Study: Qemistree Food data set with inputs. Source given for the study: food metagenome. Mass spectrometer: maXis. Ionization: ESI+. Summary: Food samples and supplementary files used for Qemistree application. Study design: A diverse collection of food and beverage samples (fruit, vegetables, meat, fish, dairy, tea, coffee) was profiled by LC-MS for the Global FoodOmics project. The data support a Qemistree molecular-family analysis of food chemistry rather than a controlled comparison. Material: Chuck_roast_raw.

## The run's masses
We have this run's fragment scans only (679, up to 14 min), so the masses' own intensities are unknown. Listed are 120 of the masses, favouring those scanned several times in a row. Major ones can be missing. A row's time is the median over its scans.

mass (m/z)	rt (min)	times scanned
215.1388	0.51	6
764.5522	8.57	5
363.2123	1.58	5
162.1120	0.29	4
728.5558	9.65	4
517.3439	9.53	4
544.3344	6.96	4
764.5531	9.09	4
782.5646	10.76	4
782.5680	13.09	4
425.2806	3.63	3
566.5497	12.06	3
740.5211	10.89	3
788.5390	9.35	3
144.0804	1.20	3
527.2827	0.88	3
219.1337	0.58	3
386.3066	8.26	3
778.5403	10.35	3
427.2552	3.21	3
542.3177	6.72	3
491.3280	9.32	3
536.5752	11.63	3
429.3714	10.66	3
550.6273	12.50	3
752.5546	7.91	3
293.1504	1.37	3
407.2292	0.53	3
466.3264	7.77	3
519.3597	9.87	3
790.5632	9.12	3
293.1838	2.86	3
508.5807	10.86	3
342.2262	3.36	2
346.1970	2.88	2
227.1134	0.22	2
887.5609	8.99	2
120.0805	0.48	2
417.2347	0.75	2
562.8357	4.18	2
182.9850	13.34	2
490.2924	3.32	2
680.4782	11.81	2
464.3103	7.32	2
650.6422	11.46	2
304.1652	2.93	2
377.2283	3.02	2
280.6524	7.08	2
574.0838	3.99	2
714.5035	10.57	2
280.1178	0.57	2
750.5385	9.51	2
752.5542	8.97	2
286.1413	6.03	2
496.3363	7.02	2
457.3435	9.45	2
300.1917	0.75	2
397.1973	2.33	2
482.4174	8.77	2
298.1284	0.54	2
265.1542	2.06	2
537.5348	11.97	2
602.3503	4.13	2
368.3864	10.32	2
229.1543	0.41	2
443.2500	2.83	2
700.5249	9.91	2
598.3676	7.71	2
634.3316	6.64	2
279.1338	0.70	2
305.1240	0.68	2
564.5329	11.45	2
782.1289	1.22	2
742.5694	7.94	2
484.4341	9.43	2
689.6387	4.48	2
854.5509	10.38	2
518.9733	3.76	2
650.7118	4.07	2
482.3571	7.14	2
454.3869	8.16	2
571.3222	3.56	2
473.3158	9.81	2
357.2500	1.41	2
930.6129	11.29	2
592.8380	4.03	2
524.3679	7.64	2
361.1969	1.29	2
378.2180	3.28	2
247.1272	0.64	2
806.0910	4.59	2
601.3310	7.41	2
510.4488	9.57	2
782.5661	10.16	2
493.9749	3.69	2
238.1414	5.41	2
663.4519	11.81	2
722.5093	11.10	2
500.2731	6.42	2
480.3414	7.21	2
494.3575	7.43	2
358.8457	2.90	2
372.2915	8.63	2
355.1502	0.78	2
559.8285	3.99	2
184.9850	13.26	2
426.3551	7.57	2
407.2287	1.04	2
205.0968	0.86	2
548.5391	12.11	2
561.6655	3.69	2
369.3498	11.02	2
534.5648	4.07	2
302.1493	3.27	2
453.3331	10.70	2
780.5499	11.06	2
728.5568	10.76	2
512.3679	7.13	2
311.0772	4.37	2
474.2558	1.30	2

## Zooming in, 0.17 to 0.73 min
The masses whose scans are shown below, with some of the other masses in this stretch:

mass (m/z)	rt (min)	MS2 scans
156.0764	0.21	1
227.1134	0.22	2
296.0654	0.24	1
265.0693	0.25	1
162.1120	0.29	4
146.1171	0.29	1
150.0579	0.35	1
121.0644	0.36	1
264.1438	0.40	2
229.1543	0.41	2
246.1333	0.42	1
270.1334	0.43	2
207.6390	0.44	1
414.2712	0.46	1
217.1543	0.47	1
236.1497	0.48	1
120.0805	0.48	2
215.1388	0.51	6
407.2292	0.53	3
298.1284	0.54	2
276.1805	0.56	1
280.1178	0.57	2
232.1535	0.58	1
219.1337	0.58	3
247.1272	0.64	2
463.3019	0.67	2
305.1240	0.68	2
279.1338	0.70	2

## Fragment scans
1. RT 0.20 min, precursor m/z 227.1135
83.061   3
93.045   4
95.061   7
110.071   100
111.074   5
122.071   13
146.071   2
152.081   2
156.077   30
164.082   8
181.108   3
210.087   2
C9H14N4O3, seen as [M+H]+. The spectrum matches Carnosine, NCCC(O)=NC(Cc1cnc[nH]1)C(=O)O (MSI level 2).
Fragment ions:
- 210.087 C9H12N3O3+ (NH3 lost)
- 181.108 C8H13N4O+ (CH2O2 lost)
- 164.082 C8H10N3O+ (CH5NO2 lost)
- 156.077 C6H10N3O2+ (C3H5NO lost)
- 152.081 C7H10N3O+ (C2H5NO2 lost)
- 146.071 C8H8N3+
- 122.071 C6H8N3+
- 110.071 C5H8N3+ histidine immonium
- 95.061 C5H7N2+
- 93.045 C5H5N2+
- 83.061 C4H7N2+ from *Cc1cnc[nH]1

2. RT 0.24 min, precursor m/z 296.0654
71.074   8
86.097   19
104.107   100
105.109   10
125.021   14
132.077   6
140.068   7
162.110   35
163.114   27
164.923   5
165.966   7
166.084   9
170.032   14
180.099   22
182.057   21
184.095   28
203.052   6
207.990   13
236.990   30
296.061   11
Likely Glycero-3-phosphocholine, C[N+](C)(C)CCOP(=O)([O-])OCC(O)CO (C8H20NO6P, [M+K]+). Likely class: Glycerophospholipids. This scan alone may not settle the call.
Fragment ions:
- 296.061 C8H20KNO6P+ (precursor)
- 236.990 C5H11KO6P+ from *CCOP(=O)([O-])OCC(O)CO
- 165.966 CH6KNO4P+
- 162.110 C7H16NO3+
- 125.021 C6H5O3+
- 104.107 C5H14NO+ choline
- 86.097 C5H12N+
Ranked candidates for C8H20NO6P [M+K]+:
- Glycero-3-phosphocholine, C[N+](C)(C)CCOP(=O)([O-])OCC(O)CO, p=0.83
- other, p=0.17

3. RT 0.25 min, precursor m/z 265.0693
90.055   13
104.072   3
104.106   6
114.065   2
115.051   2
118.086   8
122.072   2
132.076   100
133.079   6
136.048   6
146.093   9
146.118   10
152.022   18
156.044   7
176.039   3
Elutes with scan 1, and together they fit one molecule, C9H14N4O3, as [M+H]+ there and [M+K]+ here. Likely Carnosine, NCCC(=O)NC(Cc1cnc[nH]1)C(=O)O (C9H14N4O3, [M+K]+). Likely class: Peptidomimetics. Another ion of the same compound would help confirm this.
Fragment ions:
- 152.022 C4H7KN3O+
- 146.093 C5H12N3O2+
- 132.076 C4H10N3O2+
- 118.086 C5H12NO2+
- 90.055 C3H8NO2+

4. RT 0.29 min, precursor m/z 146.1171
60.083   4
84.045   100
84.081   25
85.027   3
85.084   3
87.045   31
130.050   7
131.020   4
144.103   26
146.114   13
The ion is C7H16NO2+.
Fragment ions:
- 87.045 C4H7O2+ (C3H9N lost)
- 84.081 C5H10N+ (C2H6O2 lost)
- 84.045 C4H6NO+

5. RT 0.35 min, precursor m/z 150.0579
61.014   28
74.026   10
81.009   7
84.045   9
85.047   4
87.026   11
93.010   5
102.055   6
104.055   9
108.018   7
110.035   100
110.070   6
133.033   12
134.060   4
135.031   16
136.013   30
Tentative composition C5H12NO2S+. Some main peaks are unassigned, so the spectrum may be mixed.

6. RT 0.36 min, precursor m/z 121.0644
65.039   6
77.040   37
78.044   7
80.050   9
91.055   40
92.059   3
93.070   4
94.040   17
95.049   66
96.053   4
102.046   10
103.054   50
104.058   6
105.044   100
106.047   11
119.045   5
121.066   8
The ion is C8H9O+.
Fragment ions:
- 121.066 C8H9O+ (precursor)
- 103.054 C8H7+ (H2O lost)
- 95.049 C6H7O+ (C2H2 lost)
- 93.070 C7H9+ (CO lost)
- 91.055 C7H7+ (CH2O lost)
- 77.040 C6H5+ (C2H4O lost)
- 65.039 C5H5+ (C3H4O lost)

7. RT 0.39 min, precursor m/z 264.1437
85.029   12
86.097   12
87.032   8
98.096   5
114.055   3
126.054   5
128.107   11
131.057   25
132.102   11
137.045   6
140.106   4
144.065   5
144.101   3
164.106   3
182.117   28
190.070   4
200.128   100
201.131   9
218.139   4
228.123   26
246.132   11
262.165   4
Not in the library, but it fragments like a known compound (CC(C)(C)C(N)C(=O)OCC(=O)C(O)C(O)C(O)CO) offset by -30.0106 = -CH2O. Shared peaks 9, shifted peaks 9. Formula C11H21NO6, [M+H]+. The scaffold is a hypothesis.
Fragment ions:
- 246.132 C11H20NO5+ (H2O lost)
- 228.123 C11H18NO4+ (2 H2O lost)
- 218.139 C10H20NO4+ (CH2O2 lost)
- 200.128 C10H18NO3+ (CH2O2 + H2O lost)
- 182.117 C10H16NO2+
- 164.106 C10H14NO+
- 144.101 C7H14NO2+
- 140.106 C8H14NO+
- 132.102 C6H14NO2+
- 128.107 C7H14NO+
- 126.054 C6H8NO2+
- 98.096 C6H12N+
- 86.097 C5H12N+
- 85.029 C4H5O2+

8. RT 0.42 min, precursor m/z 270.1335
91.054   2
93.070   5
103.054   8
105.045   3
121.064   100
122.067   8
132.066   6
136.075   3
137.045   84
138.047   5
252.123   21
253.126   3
C13H20NO5+; most likely C13H19NO5 as [M+H]+. No structure assigned. Likely class: Phenols.
Fragment ions:
- 252.123 C13H18NO4+ (H2O lost)
- 137.045 C4H9O5+
- 132.066 C5H10NO3+
- 121.064 C8H9O+
- 103.054 C8H7+
- 93.070 C7H9+

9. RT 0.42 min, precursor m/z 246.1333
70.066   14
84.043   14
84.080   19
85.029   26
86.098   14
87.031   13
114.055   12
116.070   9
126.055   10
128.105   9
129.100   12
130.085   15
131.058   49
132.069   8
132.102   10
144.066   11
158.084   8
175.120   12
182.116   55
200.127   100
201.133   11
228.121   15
Appears at about the same time as scan 7, and the two masses fit one molecule, C11H21NO6, as [M+H]+ there and [M+H-H2O]+ here. So this ion is probably C11H20NO5+.
Fragment ions:
- 228.121 C11H18NO4+ (H2O lost)
- 200.127 C10H18NO3+ (CH2O2 lost)
- 182.116 C10H16NO2+ (CH2O2 + H2O lost)
- 144.066 C6H10NO3+
- 132.102 C6H14NO2+
- 130.085 C6H12NO2+
- 128.105 C7H14NO+
- 126.055 C6H8NO2+
- 116.070 C5H10NO2+
- 114.055 C5H8NO2+
- 85.029 C4H5O2+
- 84.080 C5H10N+
- 84.043 C4H6NO+
- 70.066 C4H8N+
Ranked candidates for C11H19NO5 [M+H]+:
- CC(C)CC(C(=O)O)N1CC(O)CC1C(=O)O, p=0.11
- other, p=0.89

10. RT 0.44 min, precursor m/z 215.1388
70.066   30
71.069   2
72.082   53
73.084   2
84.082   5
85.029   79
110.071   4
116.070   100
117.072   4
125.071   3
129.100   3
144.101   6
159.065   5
Tentative: Valylproline (C10H18N2O3, [M+H]+), CC(C)C(N)C(=O)N1CCCC1C(=O)O, or a close isomer. Compound class: Organic acids and derivatives > Carboxylic acids and derivatives.
Fragment ions:
- 125.071 C6H9N2O+ (C4H10O2 lost)
- 116.070 C5H10NO2+ (C5H9NO lost)
- 84.082 C5H10N+
- 72.082 C4H10N+
- 70.066 C4H8N+

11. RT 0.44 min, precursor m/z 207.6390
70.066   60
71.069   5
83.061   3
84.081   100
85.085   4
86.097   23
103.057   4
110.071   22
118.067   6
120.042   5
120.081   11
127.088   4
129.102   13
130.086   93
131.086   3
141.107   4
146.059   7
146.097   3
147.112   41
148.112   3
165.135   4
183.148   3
No formula scored well. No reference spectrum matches.

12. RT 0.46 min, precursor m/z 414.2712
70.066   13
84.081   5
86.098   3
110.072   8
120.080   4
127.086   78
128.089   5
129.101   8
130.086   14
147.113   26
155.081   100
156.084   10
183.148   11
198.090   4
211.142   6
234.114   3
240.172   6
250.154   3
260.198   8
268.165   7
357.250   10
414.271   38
C19H36N5O5+; most likely C19H35N5O5 as [M+H]+. No structure assigned. Likely class: Polypeptides.
Fragment ions:
- 414.271 C19H36N5O5+ (precursor)
- 357.250 C17H33N4O4+ (C2H3NO lost)
- 268.165 C13H22N3O3+
- 198.090 C13H12NO+
- 183.148 C10H19N2O+
- 155.081 C7H11N2O2+
- 147.113 C6H15N2O2+
- 130.086 C6H12NO2+
- 129.101 C6H13N2O+
- 127.086 C6H11N2O+
- 110.072 C5H8N3+
- 84.081 C5H10N+
- 70.066 C4H8N+
Ranked candidates for C19H35N5O5 [M+H]+:
- CC(C)CC(NC(=O)C1CCCN1C(=O)CN)C(=O)NC(CCCCN)C(=O)O (in silico), p=0.17
- CCC(C)C(NC(=O)C1CCCN1C(=O)CN)C(=O)NC(CCCCN)C(=O)O (in silico), p=0.06
- other, p=0.77

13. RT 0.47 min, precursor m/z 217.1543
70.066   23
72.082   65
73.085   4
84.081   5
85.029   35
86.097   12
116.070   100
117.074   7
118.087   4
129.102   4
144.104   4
C10H21N2O3+; most likely C10H20N2O3 as [M+H]+. No structure assigned. Likely class: Carboxylic acids and derivatives.
Fragment ions:
- 129.102 C6H13N2O+ (C4H8O2 lost)
- 116.070 C5H10NO2+
- 86.097 C5H12N+
- 85.029 C4H5O2+
- 84.081 C5H10N+
- 72.082 C4H10N+
- 70.066 C4H8N+
Ranked candidates for C10H20N2O3 [M+H]+:
- Valylvaline, CC(C)C(N)C(=O)NC(C(=O)O)C(C)C, p=0.21
- 2-(2-aminopentanoylamino)-3-methylbutanoic acid, CCCC(N)C(=O)NC(C(=O)O)C(C)C, p=0.03
- other, p=0.76

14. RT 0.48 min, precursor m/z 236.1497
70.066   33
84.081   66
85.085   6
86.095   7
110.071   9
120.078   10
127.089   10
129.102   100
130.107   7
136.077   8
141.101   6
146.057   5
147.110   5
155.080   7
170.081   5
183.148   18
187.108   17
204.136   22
Low-mass fragments fit 86.095 C5H12N+, 84.081 C5H10N+, 70.066 C4H8N+. No formula scored well. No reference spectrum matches.

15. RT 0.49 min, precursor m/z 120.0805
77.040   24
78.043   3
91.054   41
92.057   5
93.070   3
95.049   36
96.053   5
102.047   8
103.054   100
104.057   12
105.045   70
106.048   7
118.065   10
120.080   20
The ion is C8H10N+.
Fragment ions:
- 120.080 C8H10N+ (precursor)
- 103.054 C8H7+ (NH3 lost)
- 91.054 C7H7+ (CH3N lost)
- 77.040 C6H5+ (C2H5N lost)

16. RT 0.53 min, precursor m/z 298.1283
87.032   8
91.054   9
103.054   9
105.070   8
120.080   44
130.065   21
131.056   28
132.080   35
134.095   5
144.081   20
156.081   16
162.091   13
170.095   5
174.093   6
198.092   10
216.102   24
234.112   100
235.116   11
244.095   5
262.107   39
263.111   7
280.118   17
C14H20NO6+; most likely C14H19NO6 as [M+H]+. No structure assigned. Likely class: Carboxylic acids and derivatives.
Fragment ions:
- 280.118 C14H18NO5+ (H2O lost)
- 262.107 C14H16NO4+ (2 H2O lost)
- 244.095 C14H14NO3+ (3 H2O lost)
- 234.112 C13H16NO3+ (CH2O2 + H2O lost)
- 216.102 C13H14NO2+
- 198.092 C13H12NO+
- 170.095 C12H12N+
- 162.091 C10H12NO+
- 156.081 C11H10N+
- 144.081 C10H10N+
- 134.095 C9H12N+
- 132.080 C9H10N+
- 130.065 C9H8N+
- 120.080 C8H10N+
- 105.070 C8H9+
- 103.054 C8H7+
- 91.054 C7H7+
Ranked candidates for C14H19NO6 [M+H]+:
- O=C(O)C(Cc1ccccc1)NCC1(O)OCC(O)C1O, p=0.28
- O=CC(NC(Cc1ccccc1)C(=O)O)C(O)C(O)CO (in silico), p=0.05
- O=C(O)C(Cc1ccccc1)N=CC(O)C(O)C(O)CO (in silico), p=0.03
- other, p=0.64

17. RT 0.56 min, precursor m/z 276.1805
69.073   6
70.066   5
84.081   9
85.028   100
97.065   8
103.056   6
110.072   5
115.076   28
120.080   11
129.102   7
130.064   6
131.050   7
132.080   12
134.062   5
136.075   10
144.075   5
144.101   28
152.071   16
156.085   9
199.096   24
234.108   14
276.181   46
[M+H]+ of CAR 6:0;O, C13H25NO5 (rule-based lipid annotation).
Fragment ions:
- 276.181 C13H26NO5+ (precursor)
- 199.096 C10H15O4+
- 144.101 C7H14NO2+
- 136.075 C8H10NO+
- 132.080 C9H10N+
- 131.050 C9H7O+
- 130.064 C9H8N+
- 120.080 C8H10N+
- 115.076 C6H11O2+
- 97.065 C6H9O+
- 85.028 C4H5O2+
- 84.081 C5H10N+
- 70.066 C4H8N+

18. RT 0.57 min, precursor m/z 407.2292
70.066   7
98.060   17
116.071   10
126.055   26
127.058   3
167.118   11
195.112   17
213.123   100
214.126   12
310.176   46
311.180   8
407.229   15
C20H31N4O5+; most likely C20H30N4O5 as [M+H]+. No structure assigned.
Fragment ions:
- 407.229 C20H31N4O5+ (precursor)
- 310.176 C15H24N3O4+ (C5H7NO lost)
- 213.123 C10H17N2O3+
- 195.112 C10H15N2O2+
- 167.118 C9H15N2O+
- 126.055 C6H8NO2+
- 116.071 C5H10NO2+
- 98.060 C5H8NO+
- 70.066 C4H8N+
Ranked candidates for C20H30N4O5 [M+H]+:
- O=C(O)C1CCCN1C(=O)C1CCCN1C(=O)C1CCCN1C(=O)C1CCCN1 (in silico), p=0.22
- O=C(OC(=O)C1CCCN1C(=O)C1CCCN1)C1CCCN1C(=O)C1CCCN1, p=0.04
- other, p=0.74

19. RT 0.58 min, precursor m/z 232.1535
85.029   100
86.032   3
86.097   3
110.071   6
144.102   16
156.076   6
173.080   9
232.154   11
acylcarnitine; CAR 4:0; C11H21NO4; [M+H]+.
Fragment ions:
- 232.154 C11H22NO4+ (precursor)
- 173.080 C8H13O4+ (C3H9N lost)
- 144.102 C7H14NO2+ (C4H8O2 lost)
- 85.029 C4H5O2+

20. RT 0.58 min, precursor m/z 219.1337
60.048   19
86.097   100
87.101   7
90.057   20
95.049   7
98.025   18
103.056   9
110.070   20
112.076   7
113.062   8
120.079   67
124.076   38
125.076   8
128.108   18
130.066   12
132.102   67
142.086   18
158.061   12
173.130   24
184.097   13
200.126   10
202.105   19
C9H19N2O4+; most likely C9H18N2O4 as [M+H]+. No structure assigned. Likely class: Carboxylic acids and derivatives.
Fragment ions:
- 202.105 C9H16NO4+ (NH3 lost)
- 184.097 C9H14NO3+ (H2O + NH3 lost)
- 173.130 C8H17N2O2+ (CH2O2 lost)
- 142.086 C7H12NO2+ (C2H7NO2 lost)
- 132.102 C6H14NO2+ (C3H5NO2 lost)
- 130.066 C9H8N+
- 128.108 C7H14NO+ (C2H5NO3 lost)
- 124.076 C7H10NO+
- 120.079 C8H10N+
- 112.076 C6H10NO+
- 103.056 C8H7+
- 98.025 C4H4NO2+
- 95.049 C6H7O+
- 86.097 C5H12N+

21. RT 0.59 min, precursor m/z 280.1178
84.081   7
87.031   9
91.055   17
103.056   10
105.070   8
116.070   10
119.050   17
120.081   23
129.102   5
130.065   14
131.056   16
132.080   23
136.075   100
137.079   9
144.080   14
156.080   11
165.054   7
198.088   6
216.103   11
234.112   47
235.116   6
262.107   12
Appears at about the same time as scan 16, and together they fit one molecule, C14H19NO6, as [M+H]+ there and [M+H-H2O]+ here. That would make the ion C14H18NO5+.
Fragment ions:
- 262.107 C14H16NO4+ (H2O lost)
- 234.112 C13H16NO3+ (CH2O2 lost)
- 216.103 C13H14NO2+ (CH2O2 + H2O lost)
- 165.054 C9H9O3+
- 156.080 C11H10N+
- 144.080 C10H10N+
- 136.075 C8H10NO+
- 132.080 C9H10N+
- 130.065 C9H8N+
- 120.081 C8H10N+
- 119.050 C8H7O+
- 116.070 C5H10NO2+
- 105.070 C8H9+
- 103.056 C8H7+
- 91.055 C7H7+
- 84.081 C5H10N+

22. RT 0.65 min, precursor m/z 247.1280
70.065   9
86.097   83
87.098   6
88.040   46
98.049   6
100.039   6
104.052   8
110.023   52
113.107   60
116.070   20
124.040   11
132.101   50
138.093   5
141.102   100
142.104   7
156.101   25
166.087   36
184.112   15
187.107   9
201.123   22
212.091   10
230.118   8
Level 3: C10H18N2O5 | [M+H]+ | aspartylleucine or isomer | CC(C)CC(NC(=O)C(N)CC(=O)O)C(=O)O.
Fragment ions:
- 212.091 C10H14NO4+ (H2O + NH3 lost)
- 201.123 C9H17N2O3+ (CH2O2 lost)
- 187.107 C8H15N2O3+ (C2H4O2 lost)
- 166.087 C9H12NO2+
- 156.101 C8H14NO2+ (C2H5NO3 lost)
- 141.102 C7H13N2O+
- 132.101 C6H14NO2+
- 124.040 C6H6NO2+
- 116.070 C5H10NO2+
- 113.107 C6H13N2+
- 110.023 C5H4NO2+
- 88.040 C3H6NO2+
- 86.097 C5H12N+
- 70.065 C4H8N+

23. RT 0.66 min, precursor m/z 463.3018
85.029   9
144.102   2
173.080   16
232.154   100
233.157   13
The ion is C22H43N2O8+.
Fragment ions:
- 232.154 C11H22NO4+
- 173.080 C8H13O4+
- 85.029 C4H5O2+

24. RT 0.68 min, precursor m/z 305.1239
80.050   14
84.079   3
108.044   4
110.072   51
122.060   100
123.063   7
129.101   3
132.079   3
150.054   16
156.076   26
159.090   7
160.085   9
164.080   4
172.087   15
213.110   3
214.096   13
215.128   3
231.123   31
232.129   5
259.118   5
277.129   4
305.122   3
C14H17N4O4+; most likely C14H16N4O4 as [M+H]+. No structure assigned. Likely class: Carboxylic acids and derivatives.
Fragment ions:
- 305.122 C14H17N4O4+ (precursor)
- 259.118 C13H15N4O2+ (CH2O2 lost)
- 231.123 C12H15N4O+ (C2H2O3 lost)
- 214.096 C12H12N3O+ (C2H5NO3 lost)
- 172.087 C10H10N3+
- 164.080 C8H10N3O+
- 160.085 C9H10N3+
- 159.090 C10H11N2+
- 156.076 C6H10N3O2+
- 150.054 C8H8NO2+
- 122.060 C7H8NO+
- 110.072 C5H8N3+
- 80.050 C5H6N+
Ranked candidates for C14H16N4O4 [M+H]+:
- O=Cc1cccn1CCC(=O)NC(Cc1cnc[nH]1)C(=O)O (in silico), p=0.14
- CC(=O)c1cccn1CC(=O)NC(Cc1cnc[nH]1)C(=O)O (in silico), p=0.03
- other, p=0.83

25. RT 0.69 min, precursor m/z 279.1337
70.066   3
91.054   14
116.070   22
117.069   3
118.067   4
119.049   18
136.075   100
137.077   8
Level 3: C14H18N2O4 | [M+H]+ | tyrosyl-proline or isomer | C1CCN(C(=O)C(N)Cc2ccc(O)cc2)C1C(=O)O.
Fragment ions:
- 136.075 C8H10NO+
- 119.049 C8H7O+
- 116.070 C5H10NO2+
- 91.054 C7H7+
- 70.066 C4H8N+

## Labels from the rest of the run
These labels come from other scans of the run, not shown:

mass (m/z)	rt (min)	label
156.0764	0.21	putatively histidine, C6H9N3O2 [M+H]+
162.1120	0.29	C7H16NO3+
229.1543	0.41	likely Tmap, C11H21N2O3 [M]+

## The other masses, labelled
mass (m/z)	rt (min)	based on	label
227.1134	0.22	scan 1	putatively Carnosine, C9H14N4O3 [M+H]+
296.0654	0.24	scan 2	likely Glycero-3-phosphocholine, C8H20NO6P [M+K]+
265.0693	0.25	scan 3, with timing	probably [M+K]+ of the molecule that gives 227.1134 (putatively Carnosine)
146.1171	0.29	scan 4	C7H16NO2+
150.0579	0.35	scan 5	tentatively C5H12NO2S+ (the spectrum may be mixed)
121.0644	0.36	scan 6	C8H9O+
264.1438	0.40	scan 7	probably C11H21NO6 [M+H]+
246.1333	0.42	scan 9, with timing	probably [M+H-H2O]+ of the molecule that gives 264.1438 (C11H21NO6)
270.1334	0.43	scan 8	probably C13H19NO5 [M+H]+
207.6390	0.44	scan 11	unassigned
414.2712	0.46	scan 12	probably C19H35N5O5 [M+H]+
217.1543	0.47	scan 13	probably C10H20N2O3 [M+H]+
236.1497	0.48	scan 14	unassigned
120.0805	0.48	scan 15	C8H10N+
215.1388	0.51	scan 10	tentatively Valylproline or an isomer, C10H18N2O3 [M+H]+
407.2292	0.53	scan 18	probably C20H30N4O5 [M+H]+
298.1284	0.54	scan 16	probably C14H19NO6 [M+H]+
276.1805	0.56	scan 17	CAR 6:0;O, C13H25NO5 [M+H]+
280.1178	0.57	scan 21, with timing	probably [M+H-H2O]+ of the molecule that gives 298.1284 (C14H19NO6)
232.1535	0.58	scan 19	CAR 4:0, C11H21NO4 [M+H]+
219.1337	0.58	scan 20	probably C9H18N2O4 [M+H]+
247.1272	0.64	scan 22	tentatively aspartylleucine or an isomer, C10H18N2O5 [M+H]+
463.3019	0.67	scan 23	C22H43N2O8+
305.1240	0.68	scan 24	probably C14H16N4O4 [M+H]+
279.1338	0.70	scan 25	tentatively tyrosyl-proline or an isomer, C14H18N2O4 [M+H]+

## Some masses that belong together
- At 0.22 min, 2 masses probably come from one molecule, putatively Carnosine (C9H14N4O3): 227.1134 [M+H]+ and 265.0693 [M+K]+.
- At 0.40 min, 2 masses probably come from one molecule, C11H21NO6: 264.1438 [M+H]+ and 246.1333 [M+H-H2O]+.
- At 0.54 min, 2 masses probably come from one molecule, C14H19NO6: 298.1284 [M+H]+ and 280.1178 [M+H-H2O]+.